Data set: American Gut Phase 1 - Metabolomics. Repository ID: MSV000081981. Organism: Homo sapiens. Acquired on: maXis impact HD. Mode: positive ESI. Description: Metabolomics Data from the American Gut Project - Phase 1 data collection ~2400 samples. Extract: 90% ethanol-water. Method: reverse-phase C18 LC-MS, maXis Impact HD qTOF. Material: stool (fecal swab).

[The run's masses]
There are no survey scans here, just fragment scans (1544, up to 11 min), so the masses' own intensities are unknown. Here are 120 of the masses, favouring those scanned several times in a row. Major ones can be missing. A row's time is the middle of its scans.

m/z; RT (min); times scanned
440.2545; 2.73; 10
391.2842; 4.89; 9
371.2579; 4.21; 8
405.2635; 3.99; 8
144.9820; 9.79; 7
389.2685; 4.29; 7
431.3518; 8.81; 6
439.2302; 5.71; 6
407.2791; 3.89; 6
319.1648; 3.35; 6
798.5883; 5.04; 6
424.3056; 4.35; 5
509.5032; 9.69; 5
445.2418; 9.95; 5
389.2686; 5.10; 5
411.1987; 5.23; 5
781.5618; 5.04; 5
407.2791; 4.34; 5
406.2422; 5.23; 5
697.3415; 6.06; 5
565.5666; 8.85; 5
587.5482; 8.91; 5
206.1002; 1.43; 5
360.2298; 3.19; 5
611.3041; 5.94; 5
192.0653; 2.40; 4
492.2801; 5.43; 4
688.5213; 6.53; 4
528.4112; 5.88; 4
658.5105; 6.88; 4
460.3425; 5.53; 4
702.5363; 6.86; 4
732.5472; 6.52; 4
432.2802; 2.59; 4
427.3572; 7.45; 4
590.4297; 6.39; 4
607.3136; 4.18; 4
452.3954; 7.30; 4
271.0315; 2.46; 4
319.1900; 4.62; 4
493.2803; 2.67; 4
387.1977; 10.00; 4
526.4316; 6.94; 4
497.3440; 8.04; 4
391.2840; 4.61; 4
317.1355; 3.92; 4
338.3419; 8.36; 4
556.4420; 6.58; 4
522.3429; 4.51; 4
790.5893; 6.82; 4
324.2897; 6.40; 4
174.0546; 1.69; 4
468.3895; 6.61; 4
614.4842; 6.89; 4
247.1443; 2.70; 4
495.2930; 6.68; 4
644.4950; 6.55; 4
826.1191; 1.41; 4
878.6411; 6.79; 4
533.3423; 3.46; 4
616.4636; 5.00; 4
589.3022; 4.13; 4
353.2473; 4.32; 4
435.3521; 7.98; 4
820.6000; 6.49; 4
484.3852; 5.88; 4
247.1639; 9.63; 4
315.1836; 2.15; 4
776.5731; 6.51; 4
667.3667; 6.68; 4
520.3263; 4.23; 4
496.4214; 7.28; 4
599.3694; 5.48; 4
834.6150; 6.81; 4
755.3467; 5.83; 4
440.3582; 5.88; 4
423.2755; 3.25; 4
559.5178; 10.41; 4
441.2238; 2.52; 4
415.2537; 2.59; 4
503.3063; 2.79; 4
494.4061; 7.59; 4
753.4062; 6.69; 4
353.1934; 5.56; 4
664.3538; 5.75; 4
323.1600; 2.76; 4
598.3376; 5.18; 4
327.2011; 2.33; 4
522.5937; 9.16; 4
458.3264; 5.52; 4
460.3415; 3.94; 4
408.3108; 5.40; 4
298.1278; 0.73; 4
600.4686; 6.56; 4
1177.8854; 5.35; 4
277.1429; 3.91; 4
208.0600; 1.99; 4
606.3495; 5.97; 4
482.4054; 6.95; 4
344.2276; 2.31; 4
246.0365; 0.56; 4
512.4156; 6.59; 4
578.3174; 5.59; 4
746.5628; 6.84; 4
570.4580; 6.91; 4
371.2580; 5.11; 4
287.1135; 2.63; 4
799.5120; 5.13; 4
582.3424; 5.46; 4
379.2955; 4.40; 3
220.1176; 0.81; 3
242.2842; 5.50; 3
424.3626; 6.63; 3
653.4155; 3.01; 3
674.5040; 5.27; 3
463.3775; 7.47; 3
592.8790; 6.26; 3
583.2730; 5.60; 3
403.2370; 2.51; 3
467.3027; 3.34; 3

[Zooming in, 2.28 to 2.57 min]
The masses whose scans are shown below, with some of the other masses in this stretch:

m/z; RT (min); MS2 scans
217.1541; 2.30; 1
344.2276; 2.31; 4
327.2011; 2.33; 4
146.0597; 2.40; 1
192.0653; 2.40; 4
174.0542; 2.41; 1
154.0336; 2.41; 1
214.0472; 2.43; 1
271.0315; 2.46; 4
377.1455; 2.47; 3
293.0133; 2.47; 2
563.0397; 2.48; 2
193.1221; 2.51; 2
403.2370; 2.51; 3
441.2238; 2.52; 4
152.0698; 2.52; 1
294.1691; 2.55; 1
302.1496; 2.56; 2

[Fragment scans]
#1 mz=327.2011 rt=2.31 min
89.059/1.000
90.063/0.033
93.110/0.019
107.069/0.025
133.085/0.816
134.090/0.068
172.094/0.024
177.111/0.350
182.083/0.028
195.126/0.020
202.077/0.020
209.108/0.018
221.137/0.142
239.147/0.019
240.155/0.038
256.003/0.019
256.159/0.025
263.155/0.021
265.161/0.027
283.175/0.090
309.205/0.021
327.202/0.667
The ion is C14H31O8+. A better scan would help confirm this.

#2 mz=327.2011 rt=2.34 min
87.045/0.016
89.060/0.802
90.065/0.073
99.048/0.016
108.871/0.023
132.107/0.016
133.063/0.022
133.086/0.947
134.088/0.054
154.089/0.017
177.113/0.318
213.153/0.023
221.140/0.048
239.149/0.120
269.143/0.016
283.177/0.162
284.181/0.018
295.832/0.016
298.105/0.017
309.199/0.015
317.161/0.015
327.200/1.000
[M+H]+ of C14H30O8: heptaethylene glycol, OCCOCCOCCOCCOCCOCCOCCO.
Possible structures for C14H30O8 [M+H]+ (probability): heptaethylene glycol, OCCOCCOCCOCCOCCOCCOCCO, p=95% | none of these, p=5%
Peak assignments: m/z 89.060 C4H9O2+ from *CCOCCO | m/z 133.086 C6H13O3+ from *CCOCCOCCO | m/z 177.113 C8H17O4+ from *CCOCCOCCOCCO | m/z 239.149 C10H23O6+ from *OCCOCCOCCOCCOCCO | m/z 283.177 C12H27O7+ (loss of C2H4O) | m/z 327.200 C14H31O8+ (precursor)

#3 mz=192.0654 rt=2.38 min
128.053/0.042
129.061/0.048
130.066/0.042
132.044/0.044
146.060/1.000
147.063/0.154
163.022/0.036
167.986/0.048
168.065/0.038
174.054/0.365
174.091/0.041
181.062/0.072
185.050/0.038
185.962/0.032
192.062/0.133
[M+H]+ of C10H9NO3; best candidate, uncertain: (2-oxo-2,3-dihydro-1H-indol-3-yl)acetic acid, O=C(O)CC1C(O)=Nc2ccccc21. A better scan would help confirm this.
Possible structures for C10H9NO3 [M+H]+ (probability): (2-oxo-2,3-dihydro-1H-indol-3-yl)acetic acid, O=C(O)CC1C(O)=Nc2ccccc21, p=57% | 5-hydroxyindole-3-acetic acid, O=C(O)Cc1c[nH]c2ccc(O)cc12, p=4% | none of these, p=39%
Peak assignments: m/z 132.044 C8H6NO+ (loss of C2H4O2) | m/z 146.060 C9H8NO+ (loss of CH2O2) | m/z 174.054 C10H8NO2+ (loss of H2O)

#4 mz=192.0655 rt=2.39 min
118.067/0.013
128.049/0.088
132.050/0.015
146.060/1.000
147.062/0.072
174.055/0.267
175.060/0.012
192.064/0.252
[M+H]+ of C10H9NO3, probably (2-oxo-2,3-dihydro-1H-indol-3-yl)acetic acid, O=C(O)CC1C(O)=Nc2ccccc21.
Possible structures for C10H9NO3 [M+H]+ (probability): (2-oxo-2,3-dihydro-1H-indol-3-yl)acetic acid, O=C(O)CC1C(O)=Nc2ccccc21, p=78% | 4-hydroxy-1,2-dihydroquinoline-2-carboxylic acid, O=C(O)C1C=C(O)c2ccccc2N1, p=3% | none of these, p=19%
Peak assignments: m/z 128.049 C9H6N+ (loss of CH2O2 + H2O) | m/z 146.060 C9H8NO+ (loss of CH2O2) | m/z 174.055 C10H8NO2+ (loss of H2O) | m/z 192.064 C10H10NO3+ (precursor)

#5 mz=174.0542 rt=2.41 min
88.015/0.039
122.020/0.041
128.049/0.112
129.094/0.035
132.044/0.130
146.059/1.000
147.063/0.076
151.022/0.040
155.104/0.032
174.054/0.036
Comes out with scan 4, and together they fit one molecule, C10H9NO3, as [M+H]+ there and [M+H-H2O]+ here. So this ion is probably C10H8NO2+.
Possible structures (probability): (2-oxo-2,3-dihydro-1H-indol-3-yl)acetic acid, O=C(O)CC1C(O)=Nc2ccccc21 as [M+H-H2O]+, p=26% | N-Phenylmaleimide, O=C1C=CC(=O)N1c1ccccc1 as [M+H]+, p=4% | none of these, p=70%
Peak assignments: m/z 128.049 C9H6N+ (loss of CH2O2) | m/z 132.044 C8H6NO+ (loss of C2H2O) | m/z 146.059 C9H8NO+ (loss of CO) | m/z 174.054 C10H8NO2+ (precursor)

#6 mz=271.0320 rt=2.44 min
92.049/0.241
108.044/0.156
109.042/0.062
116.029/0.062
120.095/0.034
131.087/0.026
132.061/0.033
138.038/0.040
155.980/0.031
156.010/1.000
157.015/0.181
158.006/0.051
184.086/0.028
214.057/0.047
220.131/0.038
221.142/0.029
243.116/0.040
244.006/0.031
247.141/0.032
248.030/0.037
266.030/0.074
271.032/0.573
[M+H]+ of C9H10N4O2S2, probably sulfamethizole, Cc1nnc(NS(=O)(=O)c2ccc(N)cc2)s1. Class: Benzene and substituted derivatives. A better scan would help confirm this.
Possible structures for C9H10N4O2S2 [M+H]+ (probability): sulfamethizole, Cc1nnc(NS(=O)(=O)c2ccc(N)cc2)s1, p=83% | none of these, p=17%
Peak assignments: m/z 108.044 C6H6NO+ (loss of C3H5N3OS2) | m/z 156.010 C4H4N4OS+• | m/z 271.032 C9H11N4O2S2+ (precursor)

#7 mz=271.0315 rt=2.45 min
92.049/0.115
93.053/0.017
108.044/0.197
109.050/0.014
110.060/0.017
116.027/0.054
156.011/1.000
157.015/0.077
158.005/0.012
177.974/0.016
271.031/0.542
Level 2: sulfamethizole | C9H10N4O2S2 | [M+H]+ | Cc1nnc(NS(=O)(=O)c2ccc(N)cc2)s1.
Peak assignments: m/z 92.049 C6H6N+ from *c1ccc(N)cc1 | m/z 108.044 C6H6NO+ (loss of C3H5N3OS2) | m/z 109.050 C4H5N4+ (loss of C5H6O2S2) | m/z 116.027 C3H6N3S+ (loss of C6H5NO2S) | m/z 156.011 C6H6NO2S+ from *S(=O)(=O)c1ccc(N)cc1 | m/z 271.031 C9H11N4O2S2+ (precursor)

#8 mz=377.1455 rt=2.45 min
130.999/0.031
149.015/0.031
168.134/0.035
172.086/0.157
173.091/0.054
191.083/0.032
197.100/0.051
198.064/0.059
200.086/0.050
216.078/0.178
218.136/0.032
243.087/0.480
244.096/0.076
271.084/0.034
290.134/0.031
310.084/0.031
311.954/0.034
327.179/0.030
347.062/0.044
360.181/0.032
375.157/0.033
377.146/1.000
[M+H]+ of C17H20N4O6; best candidate, uncertain: Riboflavin, Cc1cc2nc3c(=O)[nH]c(=O)nc-3n(CC(O)C(O)C(O)CO)c2cc1C.
Possible structures for C17H20N4O6 [M+H]+ (probability): Riboflavin, Cc1cc2nc3c(=O)[nH]c(=O)nc-3n(CC(O)C(O)C(O)CO)c2cc1C, p=58% | Cc1ccc2c(nc3c(=O)[nH]c(=O)nc-3n2CC(O)C(O)C(O)CO)c1C, p=9% | Cc1cc2nc3[nH]c(=O)n(CC(O)C(O)C(O)CO)c(=O)c3nc2cc1C, p=3% | none of these, p=30%
Peak assignments: m/z 198.064 C8H10N2O4+• | m/z 244.096 C14H14NO3+ (loss of C3H7N3O3) | m/z 310.084 C16H12N3O4+ | m/z 377.146 C17H21N4O6+ (precursor)

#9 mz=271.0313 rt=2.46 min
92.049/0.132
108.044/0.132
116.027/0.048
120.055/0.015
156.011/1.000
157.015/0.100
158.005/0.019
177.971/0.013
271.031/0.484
Neutral formula C9H10N4O2S2 ([M+H]+); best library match sulfamethizole, SMILES Cc1nnc(NS(=O)(=O)c2ccc(N)cc2)s1.
Peak assignments: m/z 92.049 C6H6N+ from *c1ccc(N)cc1 | m/z 108.044 C6H6NO+ (loss of C3H5N3OS2) | m/z 116.027 C3H6N3S+ (loss of C6H5NO2S) | m/z 156.011 C6H6NO2S+ from *S(=O)(=O)c1ccc(N)cc1 | m/z 271.031 C9H11N4O2S2+ (precursor)

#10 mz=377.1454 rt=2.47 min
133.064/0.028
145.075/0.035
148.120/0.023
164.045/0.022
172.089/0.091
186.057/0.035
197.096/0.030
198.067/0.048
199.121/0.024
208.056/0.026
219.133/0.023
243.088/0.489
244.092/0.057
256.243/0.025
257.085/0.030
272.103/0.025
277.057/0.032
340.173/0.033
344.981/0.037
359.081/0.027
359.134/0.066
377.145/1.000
[M+H]+ of C17H20N4O6; best candidate, uncertain: Riboflavin, Cc1cc2nc3c(=O)[nH]c(=O)nc-3n(CC(O)C(O)C(O)CO)c2cc1C.
Possible structures for C17H20N4O6 [M+H]+ (probability): Riboflavin, Cc1cc2nc3c(=O)[nH]c(=O)nc-3n(CC(O)C(O)C(O)CO)c2cc1C, p=63% | Cc1cc2nc3[nH]c(=O)n(CC(O)C(O)C(O)CO)c(=O)c3nc2cc1C, p=7% | Cc1cccc2c1nc1c(=O)n(C)c(=O)nc-1n2CC(O)C(O)C(O)CO, p=6% | Cc1cc(CC(O)C(O)C(O)CO)c2nc3[nH]c(=O)[nH]c(=O)c3nc2c1C, p=6% | Cc1cc2nc3c(=O)[nH]c(=O)[nH]c3nc2cc1CCC(O)C(O)C(O)CO, p=4% | none of these, p=14%
Peak assignments: m/z 164.045 C7H6N3O2+ | m/z 172.089 C12H12O+• | m/z 197.096 C14H13O+ (loss of C3H8N4O5) | m/z 208.056 C5H10N3O6+ (loss of C12H11N) | m/z 243.088 C12H11N4O2+ (loss of C5H10O4) | m/z 272.103 C14H14N3O3+ (loss of C3H7NO3) | m/z 277.057 C11H9N4O5+ (loss of C6H12O) | m/z 359.134 C17H19N4O5+ (loss of H2O) | m/z 377.145 C17H21N4O6+ (precursor)

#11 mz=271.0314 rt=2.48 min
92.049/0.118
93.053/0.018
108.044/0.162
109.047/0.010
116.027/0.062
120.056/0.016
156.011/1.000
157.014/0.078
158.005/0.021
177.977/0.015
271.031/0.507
Level 2: sulfamethizole | C9H10N4O2S2 | [M+H]+ | Cc1nnc(NS(=O)(=O)c2ccc(N)cc2)s1.
Peak assignments: m/z 92.049 C6H6N+ from *c1ccc(N)cc1 | m/z 108.044 C6H6NO+ (loss of C3H5N3OS2) | m/z 116.027 C3H6N3S+ (loss of C6H5NO2S) | m/z 156.011 C6H6NO2S+ from *S(=O)(=O)c1ccc(N)cc1 | m/z 271.031 C9H11N4O2S2+ (precursor)

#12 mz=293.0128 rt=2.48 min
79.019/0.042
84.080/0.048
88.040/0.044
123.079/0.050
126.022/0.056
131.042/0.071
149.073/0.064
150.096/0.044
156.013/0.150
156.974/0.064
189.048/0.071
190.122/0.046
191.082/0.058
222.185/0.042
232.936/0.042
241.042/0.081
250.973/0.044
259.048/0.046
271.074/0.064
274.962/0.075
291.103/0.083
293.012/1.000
Elutes with scan 6, and together they fit one molecule, C9H10N4O2S2, as [M+H]+ there and [M+Na]+ here. From this scan alone: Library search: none. No confident formula. Small ions: 88.040 C3H6NO2+, 84.080 C5H10N+.

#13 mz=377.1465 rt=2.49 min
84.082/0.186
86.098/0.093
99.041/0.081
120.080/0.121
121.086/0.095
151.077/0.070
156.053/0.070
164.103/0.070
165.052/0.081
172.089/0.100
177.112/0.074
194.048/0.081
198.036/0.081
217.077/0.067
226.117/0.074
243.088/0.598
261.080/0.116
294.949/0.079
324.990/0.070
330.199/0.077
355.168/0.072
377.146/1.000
[M+H]+ of C17H20N4O6; best candidate, uncertain: Riboflavin, Cc1cc2nc3c(=O)[nH]c(=O)nc-3n(CC(O)C(O)C(O)CO)c2cc1C.
Possible structures for C17H20N4O6 [M+H]+ (probability): Riboflavin, Cc1cc2nc3c(=O)[nH]c(=O)nc-3n(CC(O)C(O)C(O)CO)c2cc1C, p=58% | none of these, p=42%
Peak assignments: m/z 84.082 C5H10N+ | m/z 120.080 C8H10N+ | m/z 121.086 C5H13O3+ | m/z 156.053 C6H8N2O3+• | m/z 164.103 C5H14N3O3+ | m/z 172.089 C12H12O+• | m/z 217.077 C15H9N2+ | m/z 243.088 C12H11N4O2+ (loss of C5H10O4) | m/z 377.146 C17H21N4O6+ (precursor)

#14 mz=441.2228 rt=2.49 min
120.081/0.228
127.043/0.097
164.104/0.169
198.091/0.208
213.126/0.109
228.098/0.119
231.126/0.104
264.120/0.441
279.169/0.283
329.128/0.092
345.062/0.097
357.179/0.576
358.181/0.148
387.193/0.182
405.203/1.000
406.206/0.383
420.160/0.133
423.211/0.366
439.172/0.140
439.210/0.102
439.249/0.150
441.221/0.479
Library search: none. Candidate ion formulas, none certain: C21H33N2O8+ 0.69. If right, neutral C21H32N2O8, [M+H]+. If C21H33N2O8+: assigned ions: 423.211 C21H31N2O7+, 405.203 C21H29N2O6+, 387.193 C21H27N2O5+, 279.169 C15H23N2O3+, 213.126 C15H17O+, 198.091 C13H12NO+, 120.081 C8H10N+. Neutral losses: H2O to 423.211, 2 H2O to 405.203, C6H10O5 to 279.169.

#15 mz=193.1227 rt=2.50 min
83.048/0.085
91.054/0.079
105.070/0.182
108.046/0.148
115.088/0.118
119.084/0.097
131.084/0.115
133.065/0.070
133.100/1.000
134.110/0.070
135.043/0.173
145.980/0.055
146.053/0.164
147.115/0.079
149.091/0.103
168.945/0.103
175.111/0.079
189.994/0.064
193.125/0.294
Ion C12H17O2+, likely [M+H]+ of C12H16O2; structure open. A better scan would help confirm this.
Peak assignments: m/z 83.048 C5H7O+ (loss of C7H10O) | m/z 91.054 C7H7+ (loss of C5H10O2) | m/z 105.070 C8H9+ (loss of C4H8O2) | m/z 133.065 C9H9O+ (loss of C3H8O) | m/z 133.100 C10H13+ (loss of C2H4O2) | m/z 193.125 C12H17O2+ (precursor)

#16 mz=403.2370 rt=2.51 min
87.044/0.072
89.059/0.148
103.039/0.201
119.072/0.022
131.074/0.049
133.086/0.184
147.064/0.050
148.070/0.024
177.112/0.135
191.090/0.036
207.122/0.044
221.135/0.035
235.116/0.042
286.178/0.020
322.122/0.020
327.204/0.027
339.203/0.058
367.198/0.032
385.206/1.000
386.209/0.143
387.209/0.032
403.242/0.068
Probably not a sample metabolite as such: magnesium adduct ion, MgC14H36N4O6Na+.

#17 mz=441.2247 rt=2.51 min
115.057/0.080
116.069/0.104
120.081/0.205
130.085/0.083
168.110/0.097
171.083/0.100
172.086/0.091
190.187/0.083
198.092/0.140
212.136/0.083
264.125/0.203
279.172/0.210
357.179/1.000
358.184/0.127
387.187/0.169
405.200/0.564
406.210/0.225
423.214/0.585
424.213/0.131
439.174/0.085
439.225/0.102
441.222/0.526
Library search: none. No confident formula. Neutral losses: H2O to 423.214, C6H10O5 to 279.172. Small ions: 120.081 C8H10N+.

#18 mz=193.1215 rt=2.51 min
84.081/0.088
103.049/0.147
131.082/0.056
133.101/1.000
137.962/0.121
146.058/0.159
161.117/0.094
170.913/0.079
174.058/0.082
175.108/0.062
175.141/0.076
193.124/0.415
Tentative composition C12H17O2+.
Possible structures for C12H16O2 [M+H]+ (probability): CC(=O)OC1CC2CC1C1CC=CC21, p=27% | 8-tricyclo[5.2.1.02,6]dec-4-enyl acetate, CC(=O)OC1CC2CC1C1C=CCC21, p=9% | COC(=O)C1(C)CC2C=CC1C21CC1, p=5% | none of these, p=59%
Peak assignments: m/z 133.101 C10H13+ (loss of C2H4O2) | m/z 193.124 C12H17O2+ (precursor)

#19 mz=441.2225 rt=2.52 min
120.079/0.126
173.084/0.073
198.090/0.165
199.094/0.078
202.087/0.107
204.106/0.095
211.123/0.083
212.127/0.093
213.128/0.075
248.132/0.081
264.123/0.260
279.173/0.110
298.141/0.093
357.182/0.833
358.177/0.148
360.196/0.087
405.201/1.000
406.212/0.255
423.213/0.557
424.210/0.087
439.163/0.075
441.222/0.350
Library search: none. Candidate ion formulas, none certain: C21H33N2O8+ 0.73. If right, neutral C21H32N2O8, [M+H]+. If C21H33N2O8+: fragment formulas: 423.213 C21H31N2O7+, 405.201 C21H29N2O6+, 357.182 C20H25N2O4+, 279.173 C20H23O+, 264.123 C14H18NO4+, 213.128 C15H17O+, 211.123 C14H15N2+, 202.087 C12H12NO2+, 198.090 C13H12NO+. Neutral losses: H2O to 423.213, 2 H2O to 405.201.

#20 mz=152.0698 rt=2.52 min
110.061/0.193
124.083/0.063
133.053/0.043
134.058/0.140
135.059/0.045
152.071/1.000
Ion C8H10NO2+, likely [M+H]+ of C8H9NO2; structure open.

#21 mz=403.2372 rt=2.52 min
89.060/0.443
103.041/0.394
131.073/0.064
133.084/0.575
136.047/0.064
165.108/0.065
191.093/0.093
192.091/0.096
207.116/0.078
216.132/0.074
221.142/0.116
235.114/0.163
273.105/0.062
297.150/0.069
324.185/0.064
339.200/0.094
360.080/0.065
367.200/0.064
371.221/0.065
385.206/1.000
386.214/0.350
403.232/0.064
Probably not a sample metabolite as such: magnesium adduct ion, MgC14H36N4O6Na+.

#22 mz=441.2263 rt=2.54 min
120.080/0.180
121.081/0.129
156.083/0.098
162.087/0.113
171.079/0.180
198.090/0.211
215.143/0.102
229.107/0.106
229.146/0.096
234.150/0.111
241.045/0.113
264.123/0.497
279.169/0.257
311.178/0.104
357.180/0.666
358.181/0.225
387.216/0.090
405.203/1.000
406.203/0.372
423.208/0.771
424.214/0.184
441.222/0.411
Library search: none. No confident formula.

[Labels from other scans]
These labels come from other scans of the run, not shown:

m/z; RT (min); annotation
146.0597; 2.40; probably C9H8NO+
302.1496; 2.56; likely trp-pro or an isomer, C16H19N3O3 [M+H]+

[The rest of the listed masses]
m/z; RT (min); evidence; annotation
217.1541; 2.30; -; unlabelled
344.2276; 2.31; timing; probably [M+NH4]+ of the molecule that gives 327.2011 (heptaethylene glycol), usually a lab contaminant
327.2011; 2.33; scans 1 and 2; heptaethylene glycol, C14H30O8 [M+H]+, usually a lab contaminant
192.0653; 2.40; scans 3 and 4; likely (2-oxo-2,3-dihydro-1H-indol-3-yl)acetic acid, C10H9NO3 [M+H]+
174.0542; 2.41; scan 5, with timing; probably [M+H-H2O]+ of the molecule that gives 192.0653 (likely (2-oxo-2,3-dihydro-1H-indol-3-yl)acetic acid)
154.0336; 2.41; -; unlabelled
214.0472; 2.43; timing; probably [M+Na]+ of the molecule that gives 192.0653 (likely (2-oxo-2,3-dihydro-1H-indol-3-yl)acetic acid)
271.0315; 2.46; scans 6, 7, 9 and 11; likely sulfamethizole, C9H10N4O2S2 [M+H]+, often an added standard
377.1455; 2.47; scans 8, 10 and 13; tentatively Riboflavin, C17H20N4O6 [M+H]+
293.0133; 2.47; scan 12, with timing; probably [M+Na]+ of the molecule that gives 271.0315 (likely sulfamethizole), often an added standard
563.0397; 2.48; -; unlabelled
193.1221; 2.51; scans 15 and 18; probably C12H16O2 [M+H]+
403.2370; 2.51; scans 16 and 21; probably a magnesium adduct ion
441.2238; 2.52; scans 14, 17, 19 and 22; unlabelled
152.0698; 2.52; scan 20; probably C8H9NO2 [M+H]+
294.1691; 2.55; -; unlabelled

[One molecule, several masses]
- At 2.33 min, 2 masses probably come from one molecule, heptaethylene glycol (C14H30O8), usually a lab contaminant: 327.2011 [M+H]+ and 344.2276 [M+NH4]+.
- At 2.40 min, 3 masses probably come from one molecule, likely (2-oxo-2,3-dihydro-1H-indol-3-yl)acetic acid (C10H9NO3): 192.0653 [M+H]+, 214.0472 [M+Na]+ and 174.0542 [M+H-H2O]+.
- At 2.46 min, 2 masses probably come from one molecule, likely sulfamethizole (C9H10N4O2S2), often an added standard: 271.0315 [M+H]+ and 293.0133 [M+Na]+.